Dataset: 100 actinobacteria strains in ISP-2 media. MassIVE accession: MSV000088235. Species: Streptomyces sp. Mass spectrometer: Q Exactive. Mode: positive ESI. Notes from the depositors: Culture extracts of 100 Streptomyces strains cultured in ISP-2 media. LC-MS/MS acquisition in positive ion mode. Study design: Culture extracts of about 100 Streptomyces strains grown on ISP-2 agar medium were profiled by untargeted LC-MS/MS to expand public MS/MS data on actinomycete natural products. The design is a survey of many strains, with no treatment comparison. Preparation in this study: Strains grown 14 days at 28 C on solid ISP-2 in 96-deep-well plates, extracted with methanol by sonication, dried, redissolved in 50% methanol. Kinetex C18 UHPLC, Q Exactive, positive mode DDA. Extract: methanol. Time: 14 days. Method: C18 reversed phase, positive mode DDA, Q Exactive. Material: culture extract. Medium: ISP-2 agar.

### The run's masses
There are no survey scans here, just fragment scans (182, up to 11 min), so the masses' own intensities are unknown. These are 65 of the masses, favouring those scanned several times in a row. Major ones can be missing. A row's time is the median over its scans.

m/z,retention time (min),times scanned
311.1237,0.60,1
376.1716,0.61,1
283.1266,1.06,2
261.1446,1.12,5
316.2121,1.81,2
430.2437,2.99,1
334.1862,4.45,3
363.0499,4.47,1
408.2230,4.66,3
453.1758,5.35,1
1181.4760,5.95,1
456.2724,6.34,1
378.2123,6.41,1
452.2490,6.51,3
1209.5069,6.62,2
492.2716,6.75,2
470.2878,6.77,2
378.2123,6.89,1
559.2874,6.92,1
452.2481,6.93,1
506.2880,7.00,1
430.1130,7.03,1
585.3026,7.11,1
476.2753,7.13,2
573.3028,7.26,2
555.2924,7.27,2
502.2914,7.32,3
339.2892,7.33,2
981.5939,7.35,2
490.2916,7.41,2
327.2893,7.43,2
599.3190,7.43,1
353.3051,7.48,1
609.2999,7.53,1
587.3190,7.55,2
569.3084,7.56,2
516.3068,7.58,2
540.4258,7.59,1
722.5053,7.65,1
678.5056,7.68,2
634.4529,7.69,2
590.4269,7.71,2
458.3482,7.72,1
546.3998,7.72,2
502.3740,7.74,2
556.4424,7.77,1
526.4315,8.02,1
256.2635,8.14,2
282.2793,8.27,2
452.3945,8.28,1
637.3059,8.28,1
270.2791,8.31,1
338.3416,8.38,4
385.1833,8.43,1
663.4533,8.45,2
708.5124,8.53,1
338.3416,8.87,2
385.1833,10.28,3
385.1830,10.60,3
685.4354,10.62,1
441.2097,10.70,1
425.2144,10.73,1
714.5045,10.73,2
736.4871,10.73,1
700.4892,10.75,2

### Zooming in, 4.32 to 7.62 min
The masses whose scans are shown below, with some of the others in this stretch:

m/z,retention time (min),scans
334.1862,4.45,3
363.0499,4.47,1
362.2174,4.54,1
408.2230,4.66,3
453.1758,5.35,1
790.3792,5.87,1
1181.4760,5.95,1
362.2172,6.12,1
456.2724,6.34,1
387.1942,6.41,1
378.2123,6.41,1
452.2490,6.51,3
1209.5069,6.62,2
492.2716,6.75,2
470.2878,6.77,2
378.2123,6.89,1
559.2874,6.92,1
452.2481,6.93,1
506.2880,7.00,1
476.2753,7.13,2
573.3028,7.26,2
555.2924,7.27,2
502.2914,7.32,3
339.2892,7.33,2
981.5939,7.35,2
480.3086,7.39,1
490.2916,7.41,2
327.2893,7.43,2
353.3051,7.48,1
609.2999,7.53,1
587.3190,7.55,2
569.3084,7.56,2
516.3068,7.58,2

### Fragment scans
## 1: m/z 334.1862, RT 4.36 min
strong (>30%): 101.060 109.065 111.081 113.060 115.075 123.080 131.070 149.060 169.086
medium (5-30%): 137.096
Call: Likely formula C15H24O7 ([M+NH4]+, ion C15H28NO7+). Estimated probability 0.87.
Fragment ions: 169.086: C9H13O3+ | 149.060: C9H9O2+ | 137.096: C9H13O+ | 131.070: C6H11O3+ | 123.080: C8H11O+ | 115.075: C6H11O2+ | 113.060: C6H9O2+ | 111.081: C7H11O+ | 109.065: C7H9O+ | 101.060: C5H9O2+

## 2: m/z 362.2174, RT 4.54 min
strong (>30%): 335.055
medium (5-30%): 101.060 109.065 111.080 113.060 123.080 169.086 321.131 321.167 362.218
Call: Tentative composition C17H32NO7+. The call may need more than this one scan. Some main peaks are unassigned, so the spectrum may be mixed.

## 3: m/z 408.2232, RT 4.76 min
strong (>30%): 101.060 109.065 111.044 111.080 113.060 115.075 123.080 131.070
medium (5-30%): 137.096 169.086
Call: Likely formula C18H30O9 ([M+NH4]+, ion C18H34NO9+). Estimated probability 0.76.
Fragment ions: 169.086: C9H13O3+ | 137.096: C9H13O+ | 131.070: C6H11O3+ | 123.080: C8H11O+ | 115.075: C6H11O2+ | 113.060: C6H9O2+ | 111.080: C7H11O+ | 111.044: C6H7O2+ | 109.065: C7H9O+ | 101.060: C5H9O2+

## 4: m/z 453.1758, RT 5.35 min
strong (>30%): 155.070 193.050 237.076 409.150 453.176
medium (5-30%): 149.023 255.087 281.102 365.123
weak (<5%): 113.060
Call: Tentatively O=C1CCCCC(=O)OCCOCCOC(=O)c2cccc(c2)C(=O)OCCOCCO1 or a related isomer (C22H28O10, [M+H]+). Estimated probability 0.51.
Fragment ions: 453.176: C22H29O10+ (precursor) | 409.150: C20H25O9+ (C2H4O lost) | 365.123: C18H21O8+ (C4H8O2 lost) | 281.102: C14H17O6+ | 255.087: C12H15O6+ | 237.076: C12H13O5+ | 193.050: C10H9O4+ | 155.070: C8H11O3+ | 149.023: C8H5O3+ | 113.060: C6H9O2+

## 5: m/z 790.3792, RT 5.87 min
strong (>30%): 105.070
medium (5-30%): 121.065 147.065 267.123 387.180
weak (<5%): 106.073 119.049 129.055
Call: Likely formula C22H26O6 ([2M+NH4]+, ion C44H56NO12+). This ion alone may not settle the call. Estimated probability 0.87.
Fragment ions: 387.180: C22H27O6+ | 267.123: C14H19O5+ | 147.065: C6H11O4+ | 121.065: C8H9O+ | 105.070: C8H9+

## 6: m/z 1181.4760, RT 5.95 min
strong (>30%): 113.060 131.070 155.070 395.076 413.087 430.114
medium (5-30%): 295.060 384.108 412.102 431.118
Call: By mass alone: 155.070 C8H11O3+, 131.070 C6H11O3+, 113.060 C6H9O2+.

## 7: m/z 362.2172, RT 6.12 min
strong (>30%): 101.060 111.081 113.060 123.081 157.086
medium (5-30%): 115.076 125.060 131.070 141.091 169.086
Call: Likely formula C17H28O7 ([M+NH4]+, ion C17H32NO7+). Estimated probability 0.75.
Fragment ions: 169.086: C9H13O3+ | 157.086: C8H13O3+ | 141.091: C8H13O2+ | 131.070: C6H11O3+ | 125.060: C7H9O2+ | 123.081: C8H11O+ | 115.076: C6H11O2+ | 113.060: C6H9O2+ | 111.081: C7H11O+ | 101.060: C5H9O2+

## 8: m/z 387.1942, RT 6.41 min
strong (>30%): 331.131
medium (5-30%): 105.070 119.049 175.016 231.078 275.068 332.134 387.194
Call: Neutral losses: C4H8 to 331.131. By mass alone: 105.070 C8H9+.

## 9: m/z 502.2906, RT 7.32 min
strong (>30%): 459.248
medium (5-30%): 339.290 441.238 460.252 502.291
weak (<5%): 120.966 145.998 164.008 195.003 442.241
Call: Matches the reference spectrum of LPE 18:1: C23H46NO7P, ion [M+Na]+. Compound class: lysophosphatidylethanolamine.
Fragment ions: 502.291: C23H46NNaO7P+ (precursor) | 459.248: C21H41NaO7P+ (C2H5N lost) | 441.238: C21H39NaO6P+ (C2H7NO lost) | 339.290: C21H39O3+ | 195.003: C3H9NaO6P+ | 164.008: C2H8NNaO4P+ | 145.998: C2H6NNaO3P+

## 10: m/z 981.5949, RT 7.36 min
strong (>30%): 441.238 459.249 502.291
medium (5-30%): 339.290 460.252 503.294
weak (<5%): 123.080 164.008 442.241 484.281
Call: Elutes with scan 9, and the two masses fit one molecule, C23H46NO7P, as [M+Na]+ there and [2M+Na]+ here. A weak lead: LPE 18:1, C23H46NO7P, [2M+Na]+. This ion alone may not settle the call. Estimated probability 0.62.

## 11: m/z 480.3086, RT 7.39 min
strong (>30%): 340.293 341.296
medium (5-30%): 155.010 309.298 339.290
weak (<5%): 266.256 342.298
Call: Appears at about the same time as scan 9, and together they fit one molecule, C23H46NO7P, as [M+Na]+ there and [M+H]+ here. So this ion is probably C23H47NO7P+.

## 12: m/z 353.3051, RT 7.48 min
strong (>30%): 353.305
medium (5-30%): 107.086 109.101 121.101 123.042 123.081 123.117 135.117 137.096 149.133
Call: A weak lead: MG 19:1, C22H42O4, [M+H-H2O]+. Estimated probability 0.68.
Fragment ions: 353.305: C22H41O3+ (precursor) | 149.133: C11H17+ | 137.096: C9H13O+ | 135.117: C10H15+ | 123.117: C9H15+ | 123.081: C8H11O+ | 121.101: C9H13+ | 109.101: C8H13+ | 107.086: C8H11+

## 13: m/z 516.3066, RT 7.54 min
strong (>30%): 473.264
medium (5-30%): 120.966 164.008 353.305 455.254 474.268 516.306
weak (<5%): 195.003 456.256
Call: Likely formula C24H48NO7P ([M+Na]+, ion C24H48NNaO7P+). Estimated probability 0.98.
Fragment ions: 516.306: C24H48NNaO7P+ (precursor) | 473.264: C22H43NaO7P+ (C2H5N lost) | 455.254: C22H41NaO6P+ (C2H7NO lost) | 353.305: C22H41O3+ | 164.008: C2H8NNaO4P+

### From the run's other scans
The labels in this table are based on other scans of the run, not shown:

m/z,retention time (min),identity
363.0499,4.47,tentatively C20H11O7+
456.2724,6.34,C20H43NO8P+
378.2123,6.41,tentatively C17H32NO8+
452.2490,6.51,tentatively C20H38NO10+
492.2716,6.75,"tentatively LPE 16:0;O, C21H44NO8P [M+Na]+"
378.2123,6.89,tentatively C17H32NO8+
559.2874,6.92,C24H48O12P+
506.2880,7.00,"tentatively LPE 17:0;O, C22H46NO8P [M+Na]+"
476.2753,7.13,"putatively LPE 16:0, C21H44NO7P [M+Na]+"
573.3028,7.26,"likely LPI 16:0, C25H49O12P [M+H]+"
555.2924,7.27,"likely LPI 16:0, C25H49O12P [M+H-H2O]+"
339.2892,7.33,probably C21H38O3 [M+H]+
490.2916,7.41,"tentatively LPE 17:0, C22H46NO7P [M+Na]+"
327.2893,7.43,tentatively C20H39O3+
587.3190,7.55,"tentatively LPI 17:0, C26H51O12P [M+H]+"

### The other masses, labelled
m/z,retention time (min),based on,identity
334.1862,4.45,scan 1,probably C15H24O7 [M+NH4]+
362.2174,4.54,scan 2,tentatively C17H32NO7+ (the spectrum may be mixed)
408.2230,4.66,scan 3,probably C18H30O9 [M+NH4]+
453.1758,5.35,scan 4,"tentatively O=C1CCCCC(=O)OCCOCCOC(=O)c2cccc(c2)C(=O)OCCOCCO1 or an isomer, C22H28O10 [M+H]+, usually a lab contaminant"
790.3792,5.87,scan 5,probably C22H26O6 [2M+NH4]+
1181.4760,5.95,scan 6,not assigned
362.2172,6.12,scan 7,probably C17H28O7 [M+NH4]+
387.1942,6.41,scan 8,not assigned
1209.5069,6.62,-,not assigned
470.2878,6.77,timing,probably [M+H]+ of the molecule that gives 492.2716 (tentatively LPE 16:0;O)
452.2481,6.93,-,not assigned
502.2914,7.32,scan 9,"putatively LPE 18:1, C23H46NO7P [M+Na]+"
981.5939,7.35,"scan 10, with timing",probably [2M+Na]+ of the molecule that gives 502.2914 (putatively LPE 18:1)
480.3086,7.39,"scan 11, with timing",probably [M+H]+ of the molecule that gives 502.2914 (putatively LPE 18:1)
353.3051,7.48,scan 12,"tentatively MG 19:1, C22H42O4 [M+H-H2O]+"
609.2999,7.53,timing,probably [M+Na]+ of the molecule that gives 587.3190 (tentatively LPI 17:0)
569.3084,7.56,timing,probably [M+H-H2O]+ of the molecule that gives 587.3190 (tentatively LPI 17:0)
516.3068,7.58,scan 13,probably C24H48NO7P [M+Na]+

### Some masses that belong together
- At 6.75 min, 2 masses probably come from one molecule, tentatively LPE 16:0;O (C21H44NO8P): 492.2716 [M+Na]+ and 470.2878 [M+H]+.
- At 7.32 min, 3 masses probably come from one molecule, putatively LPE 18:1 (C23H46NO7P): 502.2914 [M+Na]+, 480.3086 [M+H]+ and 981.5939 [2M+Na]+.
- At 7.55 min, 3 masses probably come from one molecule, tentatively LPI 17:0 (C26H51O12P): 587.3190 [M+H]+, 609.2999 [M+Na]+ and 569.3084 [M+H-H2O]+.